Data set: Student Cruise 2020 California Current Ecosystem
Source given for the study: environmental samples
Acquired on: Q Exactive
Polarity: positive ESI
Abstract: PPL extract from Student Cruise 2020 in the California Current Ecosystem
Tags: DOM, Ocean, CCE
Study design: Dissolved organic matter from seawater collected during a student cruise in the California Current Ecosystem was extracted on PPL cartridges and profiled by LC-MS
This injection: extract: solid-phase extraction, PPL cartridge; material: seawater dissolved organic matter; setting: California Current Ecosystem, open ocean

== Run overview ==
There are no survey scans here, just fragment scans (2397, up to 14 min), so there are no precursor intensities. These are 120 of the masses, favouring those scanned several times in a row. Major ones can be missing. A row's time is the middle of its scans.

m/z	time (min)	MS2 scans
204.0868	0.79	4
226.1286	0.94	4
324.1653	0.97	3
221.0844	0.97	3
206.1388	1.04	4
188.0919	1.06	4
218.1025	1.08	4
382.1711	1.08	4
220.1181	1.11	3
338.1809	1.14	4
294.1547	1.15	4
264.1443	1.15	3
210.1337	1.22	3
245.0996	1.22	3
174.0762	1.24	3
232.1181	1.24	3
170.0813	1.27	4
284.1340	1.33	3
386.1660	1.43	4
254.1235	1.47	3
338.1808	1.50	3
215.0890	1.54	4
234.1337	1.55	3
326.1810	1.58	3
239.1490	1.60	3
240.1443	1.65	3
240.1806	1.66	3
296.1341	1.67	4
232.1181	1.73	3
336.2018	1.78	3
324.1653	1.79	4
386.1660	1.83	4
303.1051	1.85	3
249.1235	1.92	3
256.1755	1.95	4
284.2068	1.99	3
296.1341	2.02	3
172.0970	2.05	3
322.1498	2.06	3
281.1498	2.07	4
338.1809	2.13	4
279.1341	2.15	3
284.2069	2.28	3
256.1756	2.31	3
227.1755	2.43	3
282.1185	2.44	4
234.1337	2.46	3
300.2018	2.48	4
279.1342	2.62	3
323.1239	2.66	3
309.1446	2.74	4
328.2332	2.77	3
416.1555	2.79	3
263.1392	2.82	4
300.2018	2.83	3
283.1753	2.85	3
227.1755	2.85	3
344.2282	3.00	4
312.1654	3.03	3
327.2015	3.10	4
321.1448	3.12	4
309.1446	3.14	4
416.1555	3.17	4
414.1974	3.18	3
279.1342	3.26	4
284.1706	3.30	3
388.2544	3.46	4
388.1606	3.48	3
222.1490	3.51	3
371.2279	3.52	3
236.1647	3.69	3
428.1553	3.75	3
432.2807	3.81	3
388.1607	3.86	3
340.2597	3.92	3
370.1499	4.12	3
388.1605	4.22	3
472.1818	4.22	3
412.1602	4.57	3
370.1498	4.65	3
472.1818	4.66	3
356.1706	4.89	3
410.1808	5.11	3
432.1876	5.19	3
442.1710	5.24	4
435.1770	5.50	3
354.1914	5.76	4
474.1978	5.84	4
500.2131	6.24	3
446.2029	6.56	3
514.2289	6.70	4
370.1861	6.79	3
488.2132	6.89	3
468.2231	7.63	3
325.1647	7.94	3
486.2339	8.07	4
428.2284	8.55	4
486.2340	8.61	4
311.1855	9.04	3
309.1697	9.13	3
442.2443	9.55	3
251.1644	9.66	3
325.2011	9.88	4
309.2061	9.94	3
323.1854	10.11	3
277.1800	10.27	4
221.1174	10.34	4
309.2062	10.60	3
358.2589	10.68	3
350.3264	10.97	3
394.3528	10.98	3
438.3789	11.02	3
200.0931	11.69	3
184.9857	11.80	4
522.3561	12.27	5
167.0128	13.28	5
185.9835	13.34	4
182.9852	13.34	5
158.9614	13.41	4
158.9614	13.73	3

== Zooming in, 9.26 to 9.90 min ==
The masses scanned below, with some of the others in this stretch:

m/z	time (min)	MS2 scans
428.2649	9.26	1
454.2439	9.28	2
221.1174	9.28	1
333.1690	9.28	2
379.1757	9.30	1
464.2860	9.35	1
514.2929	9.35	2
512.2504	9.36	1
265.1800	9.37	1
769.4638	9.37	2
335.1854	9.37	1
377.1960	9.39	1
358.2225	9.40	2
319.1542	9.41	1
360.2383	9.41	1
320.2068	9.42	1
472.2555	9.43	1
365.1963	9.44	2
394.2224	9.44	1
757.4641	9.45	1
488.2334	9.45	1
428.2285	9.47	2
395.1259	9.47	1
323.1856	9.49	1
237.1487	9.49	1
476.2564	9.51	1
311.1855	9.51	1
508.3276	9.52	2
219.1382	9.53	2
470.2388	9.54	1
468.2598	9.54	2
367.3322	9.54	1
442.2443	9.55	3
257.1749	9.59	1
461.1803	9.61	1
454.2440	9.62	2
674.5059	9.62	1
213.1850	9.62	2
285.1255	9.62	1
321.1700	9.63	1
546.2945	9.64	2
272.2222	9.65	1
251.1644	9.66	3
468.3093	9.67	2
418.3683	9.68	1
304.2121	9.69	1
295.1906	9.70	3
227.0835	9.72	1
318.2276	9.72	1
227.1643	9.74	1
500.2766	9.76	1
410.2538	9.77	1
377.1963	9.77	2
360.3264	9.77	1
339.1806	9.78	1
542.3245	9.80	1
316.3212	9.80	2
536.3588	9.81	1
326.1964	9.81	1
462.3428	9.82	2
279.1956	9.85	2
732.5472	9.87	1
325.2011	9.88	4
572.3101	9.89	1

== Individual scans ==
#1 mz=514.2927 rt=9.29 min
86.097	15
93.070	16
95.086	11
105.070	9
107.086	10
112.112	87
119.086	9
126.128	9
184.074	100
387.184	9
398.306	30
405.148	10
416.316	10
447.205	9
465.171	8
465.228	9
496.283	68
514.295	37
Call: Tentatively the lipid LPC 18:5 (C26H44NO7P, [M+H]+). Estimated probability 0.57.
Peak assignments:
  m/z 514.295 C26H45NO7P+ (precursor)
  m/z 496.283 C26H43NO6P+ (H2O lost)
  m/z 416.316 C26H42NO3+ (H3PO4 lost)
  m/z 184.074 C5H15NO4P+
  m/z 126.128 C8H16N+
  m/z 119.086 C9H11+
  m/z 112.112 C7H14N+
  m/z 107.086 C8H11+
  m/z 105.070 C8H9+
  m/z 95.086 C7H11+
  m/z 93.070 C7H9+
  m/z 86.097 C5H12N+

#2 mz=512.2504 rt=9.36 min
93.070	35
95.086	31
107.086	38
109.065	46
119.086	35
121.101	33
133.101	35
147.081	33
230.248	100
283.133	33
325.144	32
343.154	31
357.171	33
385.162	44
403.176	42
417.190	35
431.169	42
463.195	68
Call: By mass alone: 133.101 C10H13+, 121.101 C9H13+, 119.086 C9H11+, 109.065 C7H9O+, 107.086 C8H11+, 95.086 C7H11+, 93.070 C7H9+.

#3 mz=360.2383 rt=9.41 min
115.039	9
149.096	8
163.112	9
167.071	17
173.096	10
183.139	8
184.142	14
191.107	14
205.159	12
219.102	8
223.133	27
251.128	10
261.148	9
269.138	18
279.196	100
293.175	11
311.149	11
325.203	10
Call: Likely formula C18H30O6 ([M+NH4]+, ion C18H34NO6+). Estimated probability 0.84.
Peak assignments:
  m/z 325.203 C18H29O5+ (H2O + NH3 lost)
  m/z 293.175 C17H25O4+
  m/z 279.196 C17H27O3+
  m/z 191.107 C12H15O2+
  m/z 183.139 C11H19O2+ (C7H15NO4 lost)
  m/z 173.096 C12H13O+
  m/z 167.071 C9H11O3+
  m/z 163.112 C11H15O+
  m/z 149.096 C10H13O+
  m/z 115.039 C5H7O3+

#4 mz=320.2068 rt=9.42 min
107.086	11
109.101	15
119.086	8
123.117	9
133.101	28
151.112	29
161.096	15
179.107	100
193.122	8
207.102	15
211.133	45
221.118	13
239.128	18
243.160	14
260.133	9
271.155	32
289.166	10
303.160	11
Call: Precursor loses CH5N to 289.166. By mass alone: 123.117 C9H15+, 119.086 C9H11+, 109.101 C8H13+, 107.086 C8H11+.

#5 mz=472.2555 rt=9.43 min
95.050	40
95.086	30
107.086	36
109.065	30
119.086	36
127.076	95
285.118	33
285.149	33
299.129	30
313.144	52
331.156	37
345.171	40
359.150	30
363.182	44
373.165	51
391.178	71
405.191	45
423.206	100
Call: By mass alone: 127.076 C7H11O2+, 119.086 C9H11+, 109.065 C7H9O+, 107.086 C8H11+, 95.086 C7H11+, 95.050 C6H7O+.

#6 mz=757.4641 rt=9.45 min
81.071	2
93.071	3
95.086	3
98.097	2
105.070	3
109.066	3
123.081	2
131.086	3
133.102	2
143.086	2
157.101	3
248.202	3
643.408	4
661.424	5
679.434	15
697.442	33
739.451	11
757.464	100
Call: Likely formula C42H64N2O10 ([M+H]+, ion C42H65N2O10+).

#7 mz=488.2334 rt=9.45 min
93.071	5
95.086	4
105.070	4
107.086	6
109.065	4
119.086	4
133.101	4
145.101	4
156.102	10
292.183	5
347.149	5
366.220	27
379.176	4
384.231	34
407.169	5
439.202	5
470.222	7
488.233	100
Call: By mass alone: 156.102 C8H14NO2+, 145.101 C11H13+, 133.101 C10H13+, 119.086 C9H11+, 109.065 C7H9O+, 107.086 C8H11+, 105.070 C8H9+, 95.086 C7H11+, 93.071 C7H9+.

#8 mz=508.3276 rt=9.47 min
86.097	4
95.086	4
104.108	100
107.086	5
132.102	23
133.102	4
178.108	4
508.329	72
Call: Tentatively CCC=CCC=CCC=CCC=CCC=CCC(=O)OCC(O)COC(OCC[N+](C)(C)C)C(=O)[O-] or a related isomer (C28H45NO7, [M+H]+). Estimated probability 0.64.
Peak assignments:
  m/z 508.329 C28H46NO7+ (precursor)
  m/z 178.108 C7H16NO4+
  m/z 133.102 C10H13+
  m/z 132.102 C6H14NO2+
  m/z 107.086 C8H11+
  m/z 104.108 C5H14NO+
  m/z 95.086 C7H11+
  m/z 86.097 C5H12N+

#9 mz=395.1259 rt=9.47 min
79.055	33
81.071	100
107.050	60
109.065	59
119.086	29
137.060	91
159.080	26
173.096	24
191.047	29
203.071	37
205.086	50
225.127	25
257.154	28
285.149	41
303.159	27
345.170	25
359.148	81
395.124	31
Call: By mass alone: 119.086 C9H11+, 109.065 C7H9O+, 107.050 C7H7O+, 81.071 C6H9+, 79.055 C6H7+.

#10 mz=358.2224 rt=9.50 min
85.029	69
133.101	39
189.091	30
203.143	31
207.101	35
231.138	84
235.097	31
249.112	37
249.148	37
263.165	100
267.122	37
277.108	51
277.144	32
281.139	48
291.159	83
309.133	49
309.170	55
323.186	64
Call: Precursor loses H2O + NH3 to 323.186. Tentative formulas, best first: C18H32NO6+ 0.61. If C18H32NO6+: assigned product ions: 323.186 C18H27O5+, 309.170 C17H25O5+, 291.159 C17H23O4+, 281.139 C15H21O5+, 277.144 C16H21O4+, 263.165 C16H23O3+, 249.148 C15H21O3+, 231.138 C15H19O2+, 189.091 C12H13O2+, 133.101 C10H13+, 85.029 C4H5O2+.

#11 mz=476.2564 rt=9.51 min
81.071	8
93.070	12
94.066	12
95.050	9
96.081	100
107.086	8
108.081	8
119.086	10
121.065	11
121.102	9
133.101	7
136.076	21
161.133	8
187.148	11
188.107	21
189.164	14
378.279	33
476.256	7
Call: Precursor loses H3PO4 to 378.279. By mass alone: 161.133 C12H17+, 136.076 C8H10NO+, 133.101 C10H13+, 121.102 C9H13+, 121.065 C8H9O+, 119.086 C9H11+, 108.081 C7H10N+, 107.086 C8H11+, 96.081 C6H10N+, 95.050 C6H7O+, 94.066 C6H8N+, 93.070 C7H9+, 81.071 C6H9+. Commonly read as 136.076 (tyrosine immonium), though other structures fit. Tentative formulas, best first: C26H39NO5P+ 0.36.

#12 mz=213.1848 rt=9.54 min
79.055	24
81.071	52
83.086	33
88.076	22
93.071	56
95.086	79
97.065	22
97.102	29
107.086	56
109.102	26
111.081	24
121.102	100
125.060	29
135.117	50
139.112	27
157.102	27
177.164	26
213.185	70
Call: Likely formula C13H24O2 ([M+H]+, ion C13H25O2+). Estimated probability 0.88.
Peak assignments:
  m/z 213.185 C13H25O2+ (precursor)
  m/z 177.164 C13H21+ (2 H2O lost)
  m/z 139.112 C9H15O+ (C4H10O lost)
  m/z 135.117 C10H15+
  m/z 111.081 C7H11O+ (C6H14O lost)
  m/z 109.102 C8H13+ (C5H12O2 lost)
  m/z 107.086 C8H11+
  m/z 97.102 C7H13+ (C6H12O2 lost)
  m/z 97.065 C6H9O+ (C7H16O lost)
  m/z 95.086 C7H11+ (C6H14O2 lost)
  m/z 93.071 C7H9+
  m/z 83.086 C6H11+ (C7H14O2 lost)
  m/z 81.071 C6H9+ (C7H16O2 lost)
  m/z 79.055 C6H7+

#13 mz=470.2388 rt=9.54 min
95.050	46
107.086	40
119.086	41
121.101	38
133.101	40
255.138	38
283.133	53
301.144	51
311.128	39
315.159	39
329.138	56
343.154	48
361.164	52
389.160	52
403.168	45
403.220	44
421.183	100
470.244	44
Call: Ion formula C23H36NO9+; adduct and structure open. Estimated probability 0.99.
Peak assignments:
  m/z 470.244 C23H36NO9+ (precursor)
  m/z 403.220 C19H33NO8+•
  m/z 389.160 C21H25O7+
  m/z 343.154 C20H23O5+
  m/z 255.138 C17H19O2+
  m/z 133.101 C10H13+
  m/z 121.101 C9H13+
  m/z 119.086 C9H11+
  m/z 107.086 C8H11+
  m/z 95.050 C6H7O+

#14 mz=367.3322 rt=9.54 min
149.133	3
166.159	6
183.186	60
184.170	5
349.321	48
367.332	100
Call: Likely 1,13-diazacyclotetracosane-2,14-dione, O=C1CCCCCCCCCCNC(=O)CCCCCCCCCCN1 (C22H42N2O2, [M+H]+). Estimated probability 0.77. Likely class: Lactams.
Chance of each structure for C22H42N2O2 [M+H]+:
  1,13-diazacyclotetracosane-2,14-dione, O=C1CCCCCCCCCCNC(=O)CCCCCCCCCCN1, p=0.77
  other, p=0.23
Peak assignments:
  m/z 367.332 C22H43N2O2+ (precursor)
  m/z 349.321 C22H41N2O+ (H2O lost)
  m/z 184.170 C11H22NO+ (C11H21NO lost)
  m/z 183.186 C11H23N2+ (C11H20O2 lost)
  m/z 166.159 C11H20N+
  m/z 149.133 C11H17+

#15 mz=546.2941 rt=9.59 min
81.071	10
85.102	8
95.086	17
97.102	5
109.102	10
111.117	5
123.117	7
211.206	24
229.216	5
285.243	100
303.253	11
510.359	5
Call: Tentatively the lipid SQMG 14:0 (C23H44O11S, [M+NH4]+). Estimated probability 0.66.
Peak assignments:
  m/z 303.253 C17H35O4+
  m/z 285.243 C17H33O3+
  m/z 229.216 C14H29O2+
  m/z 211.206 C14H27O+
  m/z 123.117 C9H15+
  m/z 111.117 C8H15+
  m/z 109.102 C8H13+
  m/z 97.102 C7H13+
  m/z 95.086 C7H11+
  m/z 85.102 C6H13+
  m/z 81.071 C6H9+

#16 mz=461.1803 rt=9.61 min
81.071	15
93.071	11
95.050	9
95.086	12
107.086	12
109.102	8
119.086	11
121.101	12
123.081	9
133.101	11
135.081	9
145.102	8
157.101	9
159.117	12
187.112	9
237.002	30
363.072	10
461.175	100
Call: By mass alone: 159.117 C12H15+, 157.101 C12H13+, 145.102 C11H13+, 135.081 C9H11O+, 133.101 C10H13+, 123.081 C8H11O+, 121.101 C9H13+, 119.086 C9H11+, 109.102 C8H13+, 107.086 C8H11+, 95.086 C7H11+, 95.050 C6H7O+, 93.071 C7H9+, 81.071 C6H9+.

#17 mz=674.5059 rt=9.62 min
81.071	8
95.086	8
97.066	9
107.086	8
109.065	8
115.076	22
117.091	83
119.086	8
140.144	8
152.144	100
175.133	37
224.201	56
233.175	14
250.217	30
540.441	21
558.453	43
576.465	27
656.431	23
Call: Ion formula C33H72NO12+; adduct and structure open. Estimated probability 0.95. Likely class: Organooxygen compounds. This scan alone may not settle the call.
Peak assignments:
  m/z 250.217 C16H28NO+
  m/z 233.175 C12H25O4+
  m/z 224.201 C14H26NO+
  m/z 175.133 C9H19O3+
  m/z 152.144 C10H18N+
  m/z 119.086 C9H11+
  m/z 117.091 C6H13O2+
  m/z 115.076 C6H11O2+
  m/z 109.065 C7H9O+
  m/z 107.086 C8H11+
  m/z 97.066 C6H9O+
  m/z 95.086 C7H11+
  m/z 81.071 C6H9+

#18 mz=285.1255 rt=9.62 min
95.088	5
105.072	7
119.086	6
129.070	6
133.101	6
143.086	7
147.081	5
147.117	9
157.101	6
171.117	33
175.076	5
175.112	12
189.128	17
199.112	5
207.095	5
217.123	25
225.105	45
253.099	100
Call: Tentative composition C15H22ClO3+. Estimated probability 0.64.
Peak assignments:
  m/z 253.099 C14H18ClO2+ (CH4O lost)
  m/z 225.105 C13H18ClO+ (C2H4O2 lost)
  m/z 217.123 C14H17O2+
  m/z 207.095 C13H16Cl+ (C2H6O3 lost)
  m/z 199.112 C14H15O+
  m/z 189.128 C13H17O+ (C2H5ClO2 lost)
  m/z 175.112 C12H15O+ (C3H7ClO2 lost)
  m/z 171.117 C13H15+
  m/z 157.101 C12H13+
  m/z 147.117 C11H15+ (C4H7ClO3 lost)
  m/z 147.081 C10H11O+ (C5H11ClO2 lost)
  m/z 143.086 C11H11+
  m/z 133.101 C10H13+ (C5H9ClO3 lost)
  m/z 129.070 C10H9+
  m/z 119.086 C9H11+ (C6H11ClO3 lost)

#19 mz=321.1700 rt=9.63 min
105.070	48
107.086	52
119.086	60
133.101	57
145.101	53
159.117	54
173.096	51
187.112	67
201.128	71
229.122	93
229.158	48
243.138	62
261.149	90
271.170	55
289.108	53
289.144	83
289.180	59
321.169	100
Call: Likely formula C18H24O5 ([M+H]+, ion C18H25O5+). Estimated probability 0.84.
Peak assignments:
  m/z 321.169 C18H25O5+ (precursor)
  m/z 289.144 C17H21O4+ (CH4O lost)
  m/z 261.149 C16H21O3+ (C2H4O2 lost)
  m/z 243.138 C16H19O2+ (C2H6O3 lost)
  m/z 229.122 C15H17O2+ (C3H8O3 lost)
  m/z 201.128 C14H17O+ (C4H8O4 lost)
  m/z 187.112 C13H15O+ (C5H10O4 lost)
  m/z 173.096 C12H13O+ (C6H12O4 lost)
  m/z 159.117 C12H15+ (C6H10O5 lost)
  m/z 145.101 C11H13+ (C7H12O5 lost)
  m/z 133.101 C10H13+ (C8H12O5 lost)
  m/z 119.086 C9H11+
  m/z 107.086 C8H11+
  m/z 105.070 C8H9+

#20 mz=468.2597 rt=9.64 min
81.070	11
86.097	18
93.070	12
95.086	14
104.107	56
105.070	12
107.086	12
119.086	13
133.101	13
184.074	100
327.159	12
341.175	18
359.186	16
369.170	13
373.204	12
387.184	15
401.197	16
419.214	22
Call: Tentative formulas, best first: C24H38NO8+ 0.79. If C24H38NO8+: fragment formulas: 401.197 C23H29O6+, 369.170 C22H25O5+, 359.186 C21H27O5+, 341.175 C21H25O4+, 133.101 C10H13+, 119.086 C9H11+, 107.086 C8H11+, 105.070 C8H9+, 95.086 C7H11+, 93.070 C7H9+, 81.070 C6H9+.

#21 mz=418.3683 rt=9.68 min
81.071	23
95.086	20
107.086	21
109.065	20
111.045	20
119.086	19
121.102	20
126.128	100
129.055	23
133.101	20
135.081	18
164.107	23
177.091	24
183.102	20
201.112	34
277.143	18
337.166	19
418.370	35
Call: Tentative composition C27H48NO2+. Estimated probability 0.76.
Peak assignments:
  m/z 418.370 C27H48NO2+ (precursor)
  m/z 177.091 C11H13O2+
  m/z 164.107 C10H14NO+
  m/z 135.081 C9H11O+
  m/z 133.101 C10H13+
  m/z 126.128 C8H16N+
  m/z 121.102 C9H13+
  m/z 119.086 C9H11+
  m/z 111.045 C6H7O2+
  m/z 109.065 C7H9O+
  m/z 107.086 C8H11+
  m/z 95.086 C7H11+
  m/z 81.071 C6H9+

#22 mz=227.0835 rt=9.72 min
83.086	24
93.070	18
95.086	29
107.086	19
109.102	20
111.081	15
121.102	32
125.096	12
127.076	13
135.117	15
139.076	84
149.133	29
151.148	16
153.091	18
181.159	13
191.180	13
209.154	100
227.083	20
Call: By mass alone: 135.117 C10H15+, 127.076 C7H11O2+, 125.096 C8H13O+, 121.102 C9H13+, 111.081 C7H11O+, 109.102 C8H13+, 107.086 C8H11+, 95.086 C7H11+, 93.070 C7H9+, 83.086 C6H11+.

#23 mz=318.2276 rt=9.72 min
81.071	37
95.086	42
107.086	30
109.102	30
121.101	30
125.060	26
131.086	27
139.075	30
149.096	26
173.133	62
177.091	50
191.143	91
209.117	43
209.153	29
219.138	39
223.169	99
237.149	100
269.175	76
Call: Tentative composition C16H32NO5+. Estimated probability 0.57.
Peak assignments:
  m/z 269.175 C15H25O4+
  m/z 237.149 C14H21O3+
  m/z 223.169 C14H23O2+
  m/z 219.138 C14H19O2+
  m/z 191.143 C13H19O+
  m/z 173.133 C13H17+
  m/z 149.096 C10H13O+
  m/z 139.075 C8H11O2+
  m/z 131.086 C10H11+
  m/z 125.060 C7H9O2+
  m/z 121.101 C9H13+
  m/z 109.102 C8H13+
  m/z 107.086 C8H11+
  m/z 95.086 C7H11+
  m/z 81.071 C6H9+

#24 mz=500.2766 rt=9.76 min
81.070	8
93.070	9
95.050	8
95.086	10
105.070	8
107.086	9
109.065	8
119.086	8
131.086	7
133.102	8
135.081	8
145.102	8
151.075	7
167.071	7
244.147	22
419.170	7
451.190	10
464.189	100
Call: By mass alone: 145.102 C11H13+, 135.081 C9H11O+, 133.102 C10H13+, 131.086 C10H11+, 119.086 C9H11+, 109.065 C7H9O+, 107.086 C8H11+, 105.070 C8H9+, 95.086 C7H11+, 95.050 C6H7O+, 93.070 C7H9+, 81.070 C6H9+.

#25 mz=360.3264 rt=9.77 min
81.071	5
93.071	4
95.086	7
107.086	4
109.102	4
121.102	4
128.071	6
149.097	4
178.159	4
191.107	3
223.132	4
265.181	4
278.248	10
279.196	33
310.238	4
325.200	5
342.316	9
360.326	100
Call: Tentative composition C24H42NO+.

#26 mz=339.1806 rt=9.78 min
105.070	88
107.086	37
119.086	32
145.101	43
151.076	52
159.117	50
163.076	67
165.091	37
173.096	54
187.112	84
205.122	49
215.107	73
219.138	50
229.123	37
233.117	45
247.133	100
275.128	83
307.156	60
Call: Likely formula C18H26O6 ([M+H]+, ion C18H27O6+). Estimated probability 0.86.
Peak assignments:
  m/z 275.128 C16H19O4+
  m/z 233.117 C14H17O3+ (C4H10O3 lost)
  m/z 229.123 C15H17O2+
  m/z 219.138 C14H19O2+ (C4H8O4 lost)
  m/z 205.122 C13H17O2+ (C5H10O4 lost)
  m/z 187.112 C13H15O+ (C5H12O5 lost)
  m/z 173.096 C12H13O+ (C6H14O5 lost)
  m/z 165.091 C10H13O2+ (C8H14O4 lost)
  m/z 163.076 C10H11O2+ (C8H16O4 lost)
  m/z 159.117 C12H15+ (C6H12O6 lost)
  m/z 151.076 C9H11O2+ (C9H16O4 lost)
  m/z 145.101 C11H13+ (C7H14O6 lost)
  m/z 119.086 C9H11+
  m/z 107.086 C8H11+
  m/z 105.070 C8H9+

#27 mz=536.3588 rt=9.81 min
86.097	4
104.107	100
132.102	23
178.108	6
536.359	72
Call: Ion formula C30H50NO7+; adduct and structure open. This scan alone may not settle the call. Estimated probability 0.91.
Peak assignments:
  m/z 536.359 C30H50NO7+ (precursor)
  m/z 178.108 C7H16NO4+
  m/z 132.102 C6H14NO2+
  m/z 104.107 C5H14NO+
  m/z 86.097 C5H12N+

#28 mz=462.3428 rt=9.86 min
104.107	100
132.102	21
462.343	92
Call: Tentatively LDGCC 14:0, CCCCCCCCCCCCCC(=O)OCC(O)COC(OCC[N+](C)(C)C)C(=O)[O-] or a related isomer (C24H47NO7, [M+H]+). Estimated probability 0.63.
Peak assignments:
  m/z 462.343 C24H48NO7+ (precursor)
  m/z 132.102 C6H14NO2+
  m/z 104.107 C5H14NO+

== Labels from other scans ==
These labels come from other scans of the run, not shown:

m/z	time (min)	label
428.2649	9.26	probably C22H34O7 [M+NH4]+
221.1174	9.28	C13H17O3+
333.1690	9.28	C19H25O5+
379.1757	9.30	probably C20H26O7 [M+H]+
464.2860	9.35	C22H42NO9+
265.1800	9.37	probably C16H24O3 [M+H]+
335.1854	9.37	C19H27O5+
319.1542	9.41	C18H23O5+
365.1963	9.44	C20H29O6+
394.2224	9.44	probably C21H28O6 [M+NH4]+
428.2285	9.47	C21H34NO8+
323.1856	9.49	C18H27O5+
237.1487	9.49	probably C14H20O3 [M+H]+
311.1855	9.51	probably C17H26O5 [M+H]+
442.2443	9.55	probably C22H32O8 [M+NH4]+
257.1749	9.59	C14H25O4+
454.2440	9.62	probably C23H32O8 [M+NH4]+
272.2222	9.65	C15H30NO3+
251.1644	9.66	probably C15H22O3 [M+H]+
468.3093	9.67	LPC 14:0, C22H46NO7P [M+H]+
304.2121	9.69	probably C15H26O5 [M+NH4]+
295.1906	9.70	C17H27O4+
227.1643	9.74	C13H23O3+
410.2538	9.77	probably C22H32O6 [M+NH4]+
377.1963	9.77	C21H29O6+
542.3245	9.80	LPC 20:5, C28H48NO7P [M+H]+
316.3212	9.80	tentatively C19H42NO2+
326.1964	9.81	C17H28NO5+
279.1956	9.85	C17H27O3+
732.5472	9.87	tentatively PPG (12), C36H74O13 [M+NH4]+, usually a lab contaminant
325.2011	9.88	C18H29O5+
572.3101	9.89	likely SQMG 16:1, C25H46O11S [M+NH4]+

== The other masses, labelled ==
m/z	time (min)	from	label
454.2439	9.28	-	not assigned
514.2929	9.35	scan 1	tentatively LPC 18:5, C26H44NO7P [M+H]+
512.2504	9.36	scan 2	not assigned
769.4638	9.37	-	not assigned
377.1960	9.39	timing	probably [M+H]+ of the molecule that gives 394.2224 (C21H28O6)
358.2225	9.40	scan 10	not assigned
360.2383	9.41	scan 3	probably C18H30O6 [M+NH4]+
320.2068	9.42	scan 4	not assigned
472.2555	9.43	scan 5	not assigned
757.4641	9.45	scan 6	probably C42H64N2O10 [M+H]+
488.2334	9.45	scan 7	not assigned
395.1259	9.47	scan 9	not assigned
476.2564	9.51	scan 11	not assigned
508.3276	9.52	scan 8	tentatively CCC=CCC=CCC=CCC=CCC=CCC(=O)OCC(O)COC(OCC[N+](C)(C)C)C(=O)[O-] or an isomer, C28H45NO7 [M+H]+
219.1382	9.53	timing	probably [M+H-H2O]+ of the molecule that gives 237.1487 (C14H20O3)
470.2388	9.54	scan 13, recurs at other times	C23H36NO9+ (perhaps background, or a peak's tail)
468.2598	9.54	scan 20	not assigned
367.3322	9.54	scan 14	likely 1,13-diazacyclotetracosane-2,14-dione, C22H42N2O2 [M+H]+, usually a lab contaminant
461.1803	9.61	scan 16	not assigned
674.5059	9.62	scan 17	probably C33H72NO12+
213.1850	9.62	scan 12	probably C13H24O2 [M+H]+
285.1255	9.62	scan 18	tentatively C15H22ClO3+
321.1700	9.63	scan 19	probably C18H24O5 [M+H]+
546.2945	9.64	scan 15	tentatively SQMG 14:0, C23H44O11S [M+NH4]+
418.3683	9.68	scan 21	tentatively C27H48NO2+
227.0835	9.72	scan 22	not assigned
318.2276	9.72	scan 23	tentatively C16H32NO5+
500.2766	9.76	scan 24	not assigned
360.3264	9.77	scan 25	tentatively C24H42NO+
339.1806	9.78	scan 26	probably C18H26O6 [M+H]+
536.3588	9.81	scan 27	probably C30H50NO7+
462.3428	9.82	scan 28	tentatively LDGCC 14:0 or an isomer, C24H47NO7 [M+H]+

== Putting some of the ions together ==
- At 9.44 min, 2 masses probably come from one molecule, C21H28O6: 394.2224 [M+NH4]+ and 377.1960 [M+H]+.
- At 9.49 min, 2 masses probably come from one molecule, C14H20O3: 237.1487 [M+H]+ and 219.1382 [M+H-H2O]+.